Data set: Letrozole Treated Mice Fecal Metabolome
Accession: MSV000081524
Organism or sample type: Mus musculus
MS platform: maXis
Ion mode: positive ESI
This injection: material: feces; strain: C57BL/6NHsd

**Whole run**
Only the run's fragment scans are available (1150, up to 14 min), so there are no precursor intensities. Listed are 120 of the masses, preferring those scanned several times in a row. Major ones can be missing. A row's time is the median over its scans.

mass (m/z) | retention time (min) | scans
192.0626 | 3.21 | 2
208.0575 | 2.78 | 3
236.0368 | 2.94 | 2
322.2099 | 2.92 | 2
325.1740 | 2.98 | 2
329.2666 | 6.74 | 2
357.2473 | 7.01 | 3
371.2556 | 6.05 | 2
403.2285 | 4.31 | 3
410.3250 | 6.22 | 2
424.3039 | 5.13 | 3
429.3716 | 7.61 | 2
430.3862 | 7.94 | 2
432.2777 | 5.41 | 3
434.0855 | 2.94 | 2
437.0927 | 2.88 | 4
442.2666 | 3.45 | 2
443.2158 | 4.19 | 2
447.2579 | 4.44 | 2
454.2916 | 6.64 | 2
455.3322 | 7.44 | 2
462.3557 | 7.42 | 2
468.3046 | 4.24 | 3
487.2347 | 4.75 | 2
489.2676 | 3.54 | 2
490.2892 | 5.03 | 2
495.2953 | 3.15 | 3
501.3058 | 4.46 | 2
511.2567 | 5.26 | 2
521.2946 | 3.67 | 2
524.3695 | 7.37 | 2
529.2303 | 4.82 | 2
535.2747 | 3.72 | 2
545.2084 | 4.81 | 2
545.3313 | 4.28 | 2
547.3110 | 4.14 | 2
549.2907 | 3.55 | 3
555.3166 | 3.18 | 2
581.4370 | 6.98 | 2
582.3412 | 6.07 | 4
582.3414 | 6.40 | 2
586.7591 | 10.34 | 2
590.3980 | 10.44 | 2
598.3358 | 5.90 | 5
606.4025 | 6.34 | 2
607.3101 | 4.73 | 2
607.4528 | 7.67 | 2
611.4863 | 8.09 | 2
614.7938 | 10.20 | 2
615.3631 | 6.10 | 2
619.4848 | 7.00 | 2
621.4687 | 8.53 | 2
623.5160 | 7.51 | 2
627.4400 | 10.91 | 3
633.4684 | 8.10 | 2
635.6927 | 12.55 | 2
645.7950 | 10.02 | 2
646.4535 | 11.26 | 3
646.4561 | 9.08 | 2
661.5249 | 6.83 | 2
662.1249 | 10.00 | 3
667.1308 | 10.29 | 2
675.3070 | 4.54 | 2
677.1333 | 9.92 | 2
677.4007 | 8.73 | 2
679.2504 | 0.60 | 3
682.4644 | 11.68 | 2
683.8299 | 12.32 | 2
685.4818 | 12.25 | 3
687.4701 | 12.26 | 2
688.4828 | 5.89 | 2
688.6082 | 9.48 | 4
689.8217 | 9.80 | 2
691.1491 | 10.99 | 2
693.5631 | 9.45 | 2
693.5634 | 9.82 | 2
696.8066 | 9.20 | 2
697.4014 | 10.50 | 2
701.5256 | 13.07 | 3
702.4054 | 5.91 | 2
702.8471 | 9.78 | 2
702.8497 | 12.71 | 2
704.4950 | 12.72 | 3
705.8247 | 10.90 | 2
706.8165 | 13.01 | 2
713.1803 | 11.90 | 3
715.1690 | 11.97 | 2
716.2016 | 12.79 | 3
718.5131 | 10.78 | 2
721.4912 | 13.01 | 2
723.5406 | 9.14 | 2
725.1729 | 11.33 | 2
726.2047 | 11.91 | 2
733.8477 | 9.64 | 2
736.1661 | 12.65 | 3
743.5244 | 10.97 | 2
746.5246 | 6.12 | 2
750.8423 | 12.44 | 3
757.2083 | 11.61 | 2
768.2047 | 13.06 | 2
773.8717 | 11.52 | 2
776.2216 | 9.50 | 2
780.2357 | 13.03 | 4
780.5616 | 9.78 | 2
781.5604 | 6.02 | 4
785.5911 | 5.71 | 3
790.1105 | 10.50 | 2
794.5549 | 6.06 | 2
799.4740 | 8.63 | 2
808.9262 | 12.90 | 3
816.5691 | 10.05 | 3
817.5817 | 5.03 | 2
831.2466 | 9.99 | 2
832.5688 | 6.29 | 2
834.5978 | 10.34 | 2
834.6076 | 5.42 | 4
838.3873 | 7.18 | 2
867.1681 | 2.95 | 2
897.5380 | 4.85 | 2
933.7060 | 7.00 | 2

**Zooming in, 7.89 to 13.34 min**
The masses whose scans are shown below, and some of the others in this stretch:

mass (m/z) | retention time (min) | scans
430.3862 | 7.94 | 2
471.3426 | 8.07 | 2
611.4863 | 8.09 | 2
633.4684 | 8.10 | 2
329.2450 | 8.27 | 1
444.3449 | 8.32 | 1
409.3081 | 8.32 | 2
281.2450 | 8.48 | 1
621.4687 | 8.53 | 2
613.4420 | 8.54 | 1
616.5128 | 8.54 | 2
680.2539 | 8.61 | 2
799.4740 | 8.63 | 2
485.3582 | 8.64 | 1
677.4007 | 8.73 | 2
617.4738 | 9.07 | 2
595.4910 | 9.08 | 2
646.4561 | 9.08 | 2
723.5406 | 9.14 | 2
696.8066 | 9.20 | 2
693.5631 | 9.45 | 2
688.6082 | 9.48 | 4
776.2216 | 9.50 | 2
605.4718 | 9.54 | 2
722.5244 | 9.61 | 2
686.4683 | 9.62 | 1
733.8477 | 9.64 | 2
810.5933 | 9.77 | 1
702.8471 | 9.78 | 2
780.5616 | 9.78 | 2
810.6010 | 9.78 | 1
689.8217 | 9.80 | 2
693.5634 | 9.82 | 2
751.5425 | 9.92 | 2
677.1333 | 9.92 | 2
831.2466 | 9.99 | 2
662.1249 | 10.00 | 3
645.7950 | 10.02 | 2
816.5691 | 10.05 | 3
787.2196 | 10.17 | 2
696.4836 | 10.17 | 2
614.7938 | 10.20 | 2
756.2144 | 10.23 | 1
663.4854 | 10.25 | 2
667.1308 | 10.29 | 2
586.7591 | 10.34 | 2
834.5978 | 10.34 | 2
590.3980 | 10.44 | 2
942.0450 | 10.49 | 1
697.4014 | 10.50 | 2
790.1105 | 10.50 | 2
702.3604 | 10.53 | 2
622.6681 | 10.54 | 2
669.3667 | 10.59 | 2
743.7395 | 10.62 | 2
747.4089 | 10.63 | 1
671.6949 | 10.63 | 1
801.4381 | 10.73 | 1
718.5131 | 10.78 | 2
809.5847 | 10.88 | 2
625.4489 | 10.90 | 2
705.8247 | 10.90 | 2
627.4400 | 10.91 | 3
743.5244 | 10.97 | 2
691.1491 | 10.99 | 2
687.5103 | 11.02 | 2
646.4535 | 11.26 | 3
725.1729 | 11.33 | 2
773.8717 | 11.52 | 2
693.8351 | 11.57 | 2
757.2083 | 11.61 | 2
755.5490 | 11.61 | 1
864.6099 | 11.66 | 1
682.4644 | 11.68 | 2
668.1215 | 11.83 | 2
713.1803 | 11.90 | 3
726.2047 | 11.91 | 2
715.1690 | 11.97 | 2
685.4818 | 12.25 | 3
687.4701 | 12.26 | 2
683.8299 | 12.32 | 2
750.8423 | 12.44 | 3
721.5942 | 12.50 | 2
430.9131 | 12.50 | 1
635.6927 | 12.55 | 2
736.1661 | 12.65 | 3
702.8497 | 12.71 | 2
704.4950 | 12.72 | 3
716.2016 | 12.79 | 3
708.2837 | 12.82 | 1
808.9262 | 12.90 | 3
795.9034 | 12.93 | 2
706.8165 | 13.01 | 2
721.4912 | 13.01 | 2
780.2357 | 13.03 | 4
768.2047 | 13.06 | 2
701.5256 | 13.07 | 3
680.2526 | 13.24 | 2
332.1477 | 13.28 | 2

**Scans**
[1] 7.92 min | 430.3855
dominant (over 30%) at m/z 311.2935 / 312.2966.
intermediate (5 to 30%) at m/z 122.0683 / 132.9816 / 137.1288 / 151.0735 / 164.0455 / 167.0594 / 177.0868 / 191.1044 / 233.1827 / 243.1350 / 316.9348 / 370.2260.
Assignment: Best ion formula, uncertain: C25H52NO4+. A better scan would help confirm this.

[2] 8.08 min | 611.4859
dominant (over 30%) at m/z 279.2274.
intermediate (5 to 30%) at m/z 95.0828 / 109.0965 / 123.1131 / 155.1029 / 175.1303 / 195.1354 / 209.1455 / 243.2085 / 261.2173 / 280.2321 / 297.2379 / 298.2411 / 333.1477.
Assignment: The ion is C36H67O7+.
Peak assignments:
  175.1303 C9H19O3+
  195.1354 C12H19O2+
  243.2085 C18H27+
  261.2173 C18H29O+
  279.2274 C18H31O2+
  297.2379 C18H33O3+

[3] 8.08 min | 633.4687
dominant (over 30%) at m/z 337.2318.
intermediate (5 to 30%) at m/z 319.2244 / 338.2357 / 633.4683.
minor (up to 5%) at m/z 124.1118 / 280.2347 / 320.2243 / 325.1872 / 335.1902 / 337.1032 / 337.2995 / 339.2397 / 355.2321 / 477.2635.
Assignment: Best ion formula, uncertain: C36H66NaO7+.
Peak assignments:
  319.2244 C20H31O3+
Chance of each structure for C36H66O7 [M+Na]+:
  CCCCCC=CCC(O)C(O)CCCCCCCC(=O)OC(CCCCCCCC(=O)O)C(O)CC=CCCCCC (in silico) 0.06
  CCCCCC=CCC(O)C(O)CCCCCCCC(=O)OC(CC=CCCCCC)C(O)CCCCCCCC(=O)O (in silico) 0.03
  CCCCCCC(O)CC=CCCCCCCC(O)C(=O)OC(CCCCCCC=CCC(O)CCCCCC)C(=O)O (in silico) 0.03
  something else 0.88

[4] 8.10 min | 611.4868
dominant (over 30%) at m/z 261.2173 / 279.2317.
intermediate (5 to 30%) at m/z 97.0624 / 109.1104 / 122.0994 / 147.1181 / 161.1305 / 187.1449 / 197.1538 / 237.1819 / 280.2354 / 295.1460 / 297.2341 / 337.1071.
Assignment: Best ion formula, uncertain: C36H67O7+.

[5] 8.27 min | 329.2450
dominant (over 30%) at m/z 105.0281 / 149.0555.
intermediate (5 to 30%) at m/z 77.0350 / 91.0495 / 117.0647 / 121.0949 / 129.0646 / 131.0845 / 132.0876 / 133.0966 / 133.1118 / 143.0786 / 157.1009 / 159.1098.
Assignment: Best ion formula, uncertain: C22H33O2+. The call may need more than this one scan. Much of the strong signal is not assigned to this ion.

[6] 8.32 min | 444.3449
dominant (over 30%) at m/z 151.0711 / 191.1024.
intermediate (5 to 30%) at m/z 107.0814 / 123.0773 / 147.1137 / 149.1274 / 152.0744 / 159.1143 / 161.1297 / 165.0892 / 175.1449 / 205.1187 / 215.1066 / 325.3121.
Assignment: Best ion formula, uncertain: C28H46NO3+. Much of the strong signal is not assigned to this ion.

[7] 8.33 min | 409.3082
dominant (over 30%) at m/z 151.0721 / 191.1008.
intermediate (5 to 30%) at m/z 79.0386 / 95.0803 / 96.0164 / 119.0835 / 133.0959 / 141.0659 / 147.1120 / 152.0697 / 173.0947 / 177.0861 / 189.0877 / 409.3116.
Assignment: Best ion formula, uncertain: C28H41O2+. A better scan would help confirm this. Much of the strong signal is not assigned to this ion.

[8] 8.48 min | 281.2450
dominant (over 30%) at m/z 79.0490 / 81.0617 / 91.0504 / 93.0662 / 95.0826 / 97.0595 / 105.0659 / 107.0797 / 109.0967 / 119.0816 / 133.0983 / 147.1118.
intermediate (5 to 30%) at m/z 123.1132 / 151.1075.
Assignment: No confident formula. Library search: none.

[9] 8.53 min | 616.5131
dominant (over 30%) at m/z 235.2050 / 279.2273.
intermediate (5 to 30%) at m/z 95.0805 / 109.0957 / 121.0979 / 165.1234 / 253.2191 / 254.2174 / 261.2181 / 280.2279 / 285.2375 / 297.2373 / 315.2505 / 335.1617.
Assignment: Best ion formula, uncertain: C35H70NO7+.

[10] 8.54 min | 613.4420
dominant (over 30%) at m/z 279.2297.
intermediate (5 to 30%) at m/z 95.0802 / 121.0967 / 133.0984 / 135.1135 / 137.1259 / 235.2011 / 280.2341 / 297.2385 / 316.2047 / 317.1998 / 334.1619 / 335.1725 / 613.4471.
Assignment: Best ion formula, uncertain: C36H62NaO6+.
Peak assignments:
  235.2011 C14H28NaO+
  279.2297 C18H31O2+

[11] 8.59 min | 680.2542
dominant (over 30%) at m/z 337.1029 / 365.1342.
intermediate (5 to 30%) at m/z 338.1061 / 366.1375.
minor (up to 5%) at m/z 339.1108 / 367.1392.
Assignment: Ranked ion formulas (unconfirmed): C32H42NO15+ 0.28. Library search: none.

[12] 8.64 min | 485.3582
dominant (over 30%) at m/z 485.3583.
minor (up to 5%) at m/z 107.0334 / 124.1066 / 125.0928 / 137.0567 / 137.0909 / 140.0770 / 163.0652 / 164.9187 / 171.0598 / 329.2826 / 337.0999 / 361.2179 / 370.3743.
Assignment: Best ion formula, uncertain: C29H50NaO4+. Another ion of the same compound would help confirm this.

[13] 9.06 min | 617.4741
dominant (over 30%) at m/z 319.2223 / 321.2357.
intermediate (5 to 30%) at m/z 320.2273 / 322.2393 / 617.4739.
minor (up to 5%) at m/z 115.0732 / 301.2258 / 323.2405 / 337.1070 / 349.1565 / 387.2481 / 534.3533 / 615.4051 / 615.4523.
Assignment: Likely formula C36H66O6 ([M+Na]+, ion C36H66NaO6+).
Peak assignments:
  321.2357 C18H34NaO3+
  617.4739 precursor

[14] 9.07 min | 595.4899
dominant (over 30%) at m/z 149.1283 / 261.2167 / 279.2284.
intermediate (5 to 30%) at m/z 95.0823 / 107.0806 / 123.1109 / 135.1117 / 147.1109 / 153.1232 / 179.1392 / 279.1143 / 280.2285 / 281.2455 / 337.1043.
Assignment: Appears at about the same time as scan 13, and together they fit one molecule, C36H66O6, as [M+Na]+ there and [M+H]+ here. That would make the ion C36H67O6+.

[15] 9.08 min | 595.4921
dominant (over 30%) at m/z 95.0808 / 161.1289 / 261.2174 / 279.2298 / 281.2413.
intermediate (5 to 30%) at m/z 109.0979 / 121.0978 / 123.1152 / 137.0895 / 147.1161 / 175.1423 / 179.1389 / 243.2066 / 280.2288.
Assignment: Appears at about the same time as scan 13, and together they fit one molecule, C36H66O6, as [M+Na]+ there and [M+H]+ here. That would make the ion C36H67O6+.

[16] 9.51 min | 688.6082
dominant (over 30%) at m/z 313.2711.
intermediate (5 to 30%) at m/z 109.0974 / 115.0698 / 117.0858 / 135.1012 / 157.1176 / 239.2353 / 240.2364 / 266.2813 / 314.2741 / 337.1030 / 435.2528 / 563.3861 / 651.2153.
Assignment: Best ion formula, uncertain: C40H82NO7+.
Peak assignments:
  239.2353 C16H31O+
  266.2813 C18H36N+
  313.2711 C19H37O3+

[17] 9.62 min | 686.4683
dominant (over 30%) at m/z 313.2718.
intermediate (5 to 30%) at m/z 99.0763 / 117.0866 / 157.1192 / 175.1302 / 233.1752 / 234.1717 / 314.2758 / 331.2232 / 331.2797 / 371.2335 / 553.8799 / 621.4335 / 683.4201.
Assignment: Best ion formula, uncertain: C34H64N5O9+.
Peak assignments:
  175.1302 C9H19O3+
  233.1752 C15H23NO+•
  313.2718 C19H37O3+
  331.2232 C21H31O3+
  621.4335 C30H61N4O9+ (loss of C4H3N)

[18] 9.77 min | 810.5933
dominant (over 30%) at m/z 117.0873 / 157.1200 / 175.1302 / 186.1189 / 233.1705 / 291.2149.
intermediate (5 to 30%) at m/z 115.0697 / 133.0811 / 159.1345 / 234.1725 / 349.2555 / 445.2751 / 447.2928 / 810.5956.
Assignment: Best ion formula, uncertain: C46H85NO8P+. A better scan would help confirm this.
Peak assignments:
  157.1200 C9H17O2+
  175.1302 C9H19O3+
  233.1705 C12H25O4+
  291.2149 C15H31O5+
  810.5956 precursor

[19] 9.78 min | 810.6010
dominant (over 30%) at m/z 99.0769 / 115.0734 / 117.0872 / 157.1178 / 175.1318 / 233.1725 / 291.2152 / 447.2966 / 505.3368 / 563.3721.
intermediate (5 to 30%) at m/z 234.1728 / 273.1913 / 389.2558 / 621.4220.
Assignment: Best ion formula, uncertain: C46H85NO8P+. A better scan would help confirm this.
Peak assignments:
  115.0734 C6H11O2+
  175.1318 C9H19O3+
  233.1725 C12H25O4+
  291.2152 C15H31O5+
  447.2966 C27H44O3P+
  505.3368 C30H50O4P+
  621.4220 C36H62O6P+

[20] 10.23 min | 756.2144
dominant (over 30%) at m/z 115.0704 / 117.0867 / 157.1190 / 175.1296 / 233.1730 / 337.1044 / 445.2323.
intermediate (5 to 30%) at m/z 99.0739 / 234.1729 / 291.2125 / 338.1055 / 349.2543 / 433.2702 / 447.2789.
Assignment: No confident formula. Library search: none.

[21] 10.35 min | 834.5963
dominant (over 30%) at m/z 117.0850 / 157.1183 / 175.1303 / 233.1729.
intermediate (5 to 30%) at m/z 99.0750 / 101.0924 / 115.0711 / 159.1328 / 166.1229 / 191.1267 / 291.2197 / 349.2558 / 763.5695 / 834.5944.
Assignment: No confident formula. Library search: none.

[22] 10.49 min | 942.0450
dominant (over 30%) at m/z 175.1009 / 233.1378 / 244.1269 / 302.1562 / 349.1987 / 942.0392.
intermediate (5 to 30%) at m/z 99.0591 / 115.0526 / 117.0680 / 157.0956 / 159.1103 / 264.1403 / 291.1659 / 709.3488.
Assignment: Small ions: 117.0680 C9H9+, 115.0526 C9H7+. No confident formula. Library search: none.

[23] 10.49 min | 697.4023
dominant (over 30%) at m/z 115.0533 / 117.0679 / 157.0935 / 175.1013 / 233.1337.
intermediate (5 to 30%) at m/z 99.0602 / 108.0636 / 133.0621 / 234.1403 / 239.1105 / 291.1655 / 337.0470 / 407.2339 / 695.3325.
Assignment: Small ions: 117.0679 C9H9+, 115.0533 C9H7+, 108.0636 C3H10NO3+. No confident formula. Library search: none.

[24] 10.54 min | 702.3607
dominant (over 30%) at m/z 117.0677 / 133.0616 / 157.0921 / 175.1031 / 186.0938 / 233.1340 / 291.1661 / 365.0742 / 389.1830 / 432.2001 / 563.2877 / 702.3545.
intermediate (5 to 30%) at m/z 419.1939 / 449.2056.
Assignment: No confident formula. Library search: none.

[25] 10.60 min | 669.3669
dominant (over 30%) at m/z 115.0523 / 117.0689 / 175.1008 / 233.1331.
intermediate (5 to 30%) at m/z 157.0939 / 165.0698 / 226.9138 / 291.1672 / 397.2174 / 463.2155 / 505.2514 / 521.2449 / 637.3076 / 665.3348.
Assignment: Small ions: 117.0689 C9H9+, 115.0523 C9H7+. No confident formula. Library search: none.

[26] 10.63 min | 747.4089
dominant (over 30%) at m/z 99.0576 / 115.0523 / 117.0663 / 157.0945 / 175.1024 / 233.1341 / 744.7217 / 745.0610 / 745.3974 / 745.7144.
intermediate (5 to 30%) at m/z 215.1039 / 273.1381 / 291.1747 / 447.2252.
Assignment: Small ions: 115.0523 C9H7+. No confident formula. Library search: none.

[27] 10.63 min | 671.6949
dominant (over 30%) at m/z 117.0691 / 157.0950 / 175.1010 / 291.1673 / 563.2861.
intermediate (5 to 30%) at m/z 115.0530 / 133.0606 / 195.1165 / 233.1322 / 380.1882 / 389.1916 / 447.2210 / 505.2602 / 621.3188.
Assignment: Small ions: 117.0691 C9H9+, 115.0530 C9H7+. No confident formula. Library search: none.

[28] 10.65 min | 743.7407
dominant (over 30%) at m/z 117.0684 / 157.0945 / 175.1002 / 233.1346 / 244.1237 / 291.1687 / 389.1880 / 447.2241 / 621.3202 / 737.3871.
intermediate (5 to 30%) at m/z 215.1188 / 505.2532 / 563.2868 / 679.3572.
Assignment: Small ions: 117.0684 C9H9+. No confident formula. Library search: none.

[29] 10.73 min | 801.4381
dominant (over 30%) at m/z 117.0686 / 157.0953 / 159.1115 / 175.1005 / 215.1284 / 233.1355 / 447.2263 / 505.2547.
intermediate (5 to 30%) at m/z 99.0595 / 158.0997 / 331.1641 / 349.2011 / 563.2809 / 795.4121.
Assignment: Small ions: 117.0686 C9H9+. No confident formula. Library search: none.

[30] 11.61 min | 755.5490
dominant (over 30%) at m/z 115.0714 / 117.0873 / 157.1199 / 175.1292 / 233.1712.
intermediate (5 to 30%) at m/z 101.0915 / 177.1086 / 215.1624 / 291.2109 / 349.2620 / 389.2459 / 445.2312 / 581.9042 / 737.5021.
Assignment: Best ion formula, uncertain: C39H79O13+. Much of the strong signal is not assigned to this ion.

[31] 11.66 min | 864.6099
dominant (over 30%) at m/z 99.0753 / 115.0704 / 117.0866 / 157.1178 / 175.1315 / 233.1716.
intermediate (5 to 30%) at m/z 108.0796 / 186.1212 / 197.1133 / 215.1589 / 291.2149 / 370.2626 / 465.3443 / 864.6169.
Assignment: Small ions: 108.0796 C7H10N+. No confident formula. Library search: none.

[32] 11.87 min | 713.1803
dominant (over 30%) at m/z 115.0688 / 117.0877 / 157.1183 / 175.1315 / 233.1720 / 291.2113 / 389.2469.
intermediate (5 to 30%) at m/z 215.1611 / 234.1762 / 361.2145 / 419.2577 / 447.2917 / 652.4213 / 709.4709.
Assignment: No confident formula. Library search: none.

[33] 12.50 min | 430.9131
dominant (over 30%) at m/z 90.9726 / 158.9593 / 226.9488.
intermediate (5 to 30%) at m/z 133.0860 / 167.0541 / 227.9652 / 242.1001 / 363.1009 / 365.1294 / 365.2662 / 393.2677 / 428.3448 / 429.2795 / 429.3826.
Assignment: Reads as salt cluster ion.

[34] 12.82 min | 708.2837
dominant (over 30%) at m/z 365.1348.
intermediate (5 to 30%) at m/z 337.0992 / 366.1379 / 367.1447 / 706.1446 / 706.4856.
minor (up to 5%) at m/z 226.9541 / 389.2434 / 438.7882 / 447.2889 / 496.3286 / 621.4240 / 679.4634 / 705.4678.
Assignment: Ranked ion formulas (unconfirmed): C34H46NO15+ 0.18. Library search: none.

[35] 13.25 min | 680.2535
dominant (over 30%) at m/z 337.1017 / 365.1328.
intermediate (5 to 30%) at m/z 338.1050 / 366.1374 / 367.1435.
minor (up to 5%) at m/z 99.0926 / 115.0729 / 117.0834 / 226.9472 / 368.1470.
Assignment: Ranked ion formulas (unconfirmed): C32H42NO15+ 0.32. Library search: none.

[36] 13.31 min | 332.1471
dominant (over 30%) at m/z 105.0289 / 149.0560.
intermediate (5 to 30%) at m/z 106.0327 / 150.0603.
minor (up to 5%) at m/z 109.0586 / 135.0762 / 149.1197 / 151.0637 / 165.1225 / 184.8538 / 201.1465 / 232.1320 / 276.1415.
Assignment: Best ion formula, uncertain: C18H22NO5+. Another ion of the same compound would help confirm this. Much of the strong signal is not assigned to this ion.

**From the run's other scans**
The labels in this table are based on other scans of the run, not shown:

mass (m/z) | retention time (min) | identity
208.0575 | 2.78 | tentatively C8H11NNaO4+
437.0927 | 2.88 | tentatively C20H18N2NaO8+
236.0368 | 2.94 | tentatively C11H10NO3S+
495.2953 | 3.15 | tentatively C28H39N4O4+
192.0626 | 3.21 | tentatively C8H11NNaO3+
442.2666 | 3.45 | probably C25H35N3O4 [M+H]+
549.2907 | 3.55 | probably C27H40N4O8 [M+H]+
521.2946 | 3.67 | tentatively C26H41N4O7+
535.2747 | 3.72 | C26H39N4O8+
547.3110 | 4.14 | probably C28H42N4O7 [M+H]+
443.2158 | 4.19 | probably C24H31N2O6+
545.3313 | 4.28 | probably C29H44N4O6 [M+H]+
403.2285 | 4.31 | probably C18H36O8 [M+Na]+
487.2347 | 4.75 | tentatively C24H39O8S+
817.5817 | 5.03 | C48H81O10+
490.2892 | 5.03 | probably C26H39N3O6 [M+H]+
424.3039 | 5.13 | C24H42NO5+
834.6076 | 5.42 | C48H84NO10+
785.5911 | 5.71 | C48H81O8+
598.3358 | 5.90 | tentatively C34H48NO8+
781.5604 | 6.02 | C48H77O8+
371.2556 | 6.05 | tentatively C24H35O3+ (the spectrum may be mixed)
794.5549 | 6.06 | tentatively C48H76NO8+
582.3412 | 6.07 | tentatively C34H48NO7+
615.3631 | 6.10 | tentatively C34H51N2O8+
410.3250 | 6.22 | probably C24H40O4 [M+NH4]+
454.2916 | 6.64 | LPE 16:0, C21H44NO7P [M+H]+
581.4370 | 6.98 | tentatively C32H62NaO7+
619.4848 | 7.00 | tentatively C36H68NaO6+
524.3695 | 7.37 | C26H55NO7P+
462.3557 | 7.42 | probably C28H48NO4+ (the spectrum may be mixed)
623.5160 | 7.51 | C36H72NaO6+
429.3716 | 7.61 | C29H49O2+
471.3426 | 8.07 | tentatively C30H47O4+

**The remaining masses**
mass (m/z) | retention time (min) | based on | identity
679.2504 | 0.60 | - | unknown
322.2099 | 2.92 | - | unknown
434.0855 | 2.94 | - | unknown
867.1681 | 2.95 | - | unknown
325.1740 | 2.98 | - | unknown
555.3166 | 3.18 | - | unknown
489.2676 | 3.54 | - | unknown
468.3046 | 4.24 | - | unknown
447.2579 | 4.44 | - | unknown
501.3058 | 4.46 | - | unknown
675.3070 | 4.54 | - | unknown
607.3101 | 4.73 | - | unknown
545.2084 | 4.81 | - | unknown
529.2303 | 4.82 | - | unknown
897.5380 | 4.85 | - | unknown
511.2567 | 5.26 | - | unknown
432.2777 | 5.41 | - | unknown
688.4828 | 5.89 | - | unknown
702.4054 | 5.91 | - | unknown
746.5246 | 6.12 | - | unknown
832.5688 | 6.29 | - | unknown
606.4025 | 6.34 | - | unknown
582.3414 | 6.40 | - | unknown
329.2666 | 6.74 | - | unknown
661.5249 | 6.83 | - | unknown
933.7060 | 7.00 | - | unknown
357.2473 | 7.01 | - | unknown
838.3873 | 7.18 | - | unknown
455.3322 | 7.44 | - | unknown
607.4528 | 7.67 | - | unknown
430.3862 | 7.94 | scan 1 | tentatively C25H52NO4+
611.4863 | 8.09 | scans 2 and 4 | C36H67O7+
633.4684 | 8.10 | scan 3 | tentatively C36H66NaO7+
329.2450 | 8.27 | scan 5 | tentatively C22H33O2+ (the spectrum may be mixed)
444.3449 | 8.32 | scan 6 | tentatively C28H46NO3+ (the spectrum may be mixed)
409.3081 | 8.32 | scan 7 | tentatively C28H41O2+ (the spectrum may be mixed)
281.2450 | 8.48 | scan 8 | unknown
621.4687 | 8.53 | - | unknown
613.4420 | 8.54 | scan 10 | tentatively C36H62NaO6+
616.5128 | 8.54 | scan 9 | tentatively C35H70NO7+
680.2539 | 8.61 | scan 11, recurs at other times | unknown (perhaps background, or a peak's tail)
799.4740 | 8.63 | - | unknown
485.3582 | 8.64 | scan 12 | tentatively C29H50NaO4+
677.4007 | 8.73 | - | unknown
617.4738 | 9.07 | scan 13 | probably C36H66O6 [M+Na]+
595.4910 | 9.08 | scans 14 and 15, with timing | probably [M+H]+ of the molecule that gives 617.4738 (C36H66O6)
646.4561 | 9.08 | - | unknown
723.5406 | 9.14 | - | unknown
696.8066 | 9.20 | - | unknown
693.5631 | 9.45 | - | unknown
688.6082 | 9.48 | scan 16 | tentatively C40H82NO7+
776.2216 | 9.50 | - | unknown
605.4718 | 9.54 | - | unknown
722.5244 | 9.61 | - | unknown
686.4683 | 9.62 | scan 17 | tentatively C34H64N5O9+
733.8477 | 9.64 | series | likely a PEG-type polymer or detergent, in a series 44.026 Da apart in neutral mass
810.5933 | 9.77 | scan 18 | tentatively C46H85NO8P+
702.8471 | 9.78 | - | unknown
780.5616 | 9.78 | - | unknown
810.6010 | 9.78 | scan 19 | tentatively C46H85NO8P+
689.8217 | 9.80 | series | likely a PEG-type polymer or detergent, in a series 44.026 Da apart in neutral mass
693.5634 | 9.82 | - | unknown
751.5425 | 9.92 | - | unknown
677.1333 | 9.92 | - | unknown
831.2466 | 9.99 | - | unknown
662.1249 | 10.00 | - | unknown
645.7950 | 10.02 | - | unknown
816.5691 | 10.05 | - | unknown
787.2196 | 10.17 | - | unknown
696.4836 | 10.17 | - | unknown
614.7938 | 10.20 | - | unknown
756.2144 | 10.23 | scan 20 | unknown
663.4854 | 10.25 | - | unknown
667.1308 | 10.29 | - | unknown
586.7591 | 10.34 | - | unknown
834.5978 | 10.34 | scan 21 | unknown
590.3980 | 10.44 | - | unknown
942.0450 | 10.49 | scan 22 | unknown
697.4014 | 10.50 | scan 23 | unknown
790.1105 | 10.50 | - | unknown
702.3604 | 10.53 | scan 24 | unknown
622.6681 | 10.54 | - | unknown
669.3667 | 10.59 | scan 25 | unknown
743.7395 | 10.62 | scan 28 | unknown
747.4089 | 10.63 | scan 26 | unknown
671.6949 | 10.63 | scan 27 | unknown
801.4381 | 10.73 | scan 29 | unknown
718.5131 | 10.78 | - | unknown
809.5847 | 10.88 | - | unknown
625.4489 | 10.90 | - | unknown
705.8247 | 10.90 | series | likely a PEG-type polymer or detergent, in a series 44.026 Da apart in neutral mass
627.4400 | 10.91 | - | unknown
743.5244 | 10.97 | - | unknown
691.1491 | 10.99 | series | likely a PEG-type polymer or detergent, in a series 44.026 Da apart in neutral mass
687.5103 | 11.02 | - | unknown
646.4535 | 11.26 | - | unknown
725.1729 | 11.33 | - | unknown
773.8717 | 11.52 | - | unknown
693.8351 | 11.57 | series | likely a PEG-type polymer or detergent, in a series 44.026 Da apart in neutral mass
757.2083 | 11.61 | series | likely a PEG-type polymer or detergent, in a series 44.026 Da apart in neutral mass
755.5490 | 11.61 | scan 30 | tentatively C39H79O13+ (the spectrum may be mixed)
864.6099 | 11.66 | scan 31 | unknown
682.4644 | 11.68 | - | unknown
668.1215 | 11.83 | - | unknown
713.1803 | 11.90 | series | likely a PEG-type polymer or detergent, in a series 44.026 Da apart in neutral mass
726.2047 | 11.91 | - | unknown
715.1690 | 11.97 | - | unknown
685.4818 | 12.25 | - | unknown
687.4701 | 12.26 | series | likely a PEG-type polymer or detergent, in a series 44.026 Da apart in neutral mass
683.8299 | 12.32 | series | likely a PEG-type polymer or detergent, in a series 44.026 Da apart in neutral mass
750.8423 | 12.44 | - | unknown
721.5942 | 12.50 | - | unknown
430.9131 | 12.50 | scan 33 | probably a salt cluster ion
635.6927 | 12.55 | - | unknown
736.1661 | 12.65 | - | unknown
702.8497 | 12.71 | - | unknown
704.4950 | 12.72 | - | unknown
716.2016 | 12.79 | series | likely a PEG-type polymer or detergent, in a series 44.026 Da apart in neutral mass
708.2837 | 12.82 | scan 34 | unknown
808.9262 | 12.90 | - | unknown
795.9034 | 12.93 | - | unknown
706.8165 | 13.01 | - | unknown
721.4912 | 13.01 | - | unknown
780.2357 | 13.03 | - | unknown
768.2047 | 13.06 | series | likely a PEG-type polymer or detergent, in a series 44.026 Da apart in neutral mass
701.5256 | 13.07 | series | likely a PEG-type polymer or detergent, in a series 44.026 Da apart in neutral mass
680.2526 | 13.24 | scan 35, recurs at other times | unknown (perhaps background, or a peak's tail)
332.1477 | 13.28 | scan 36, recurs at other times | tentatively C18H22NO5+ (the spectrum may be mixed) (perhaps background, or a peak's tail)

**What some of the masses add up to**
- At 9.07 min, 2 masses probably come from one molecule, C36H66O6: 617.4738 [M+Na]+ and 595.4910 [M+H]+.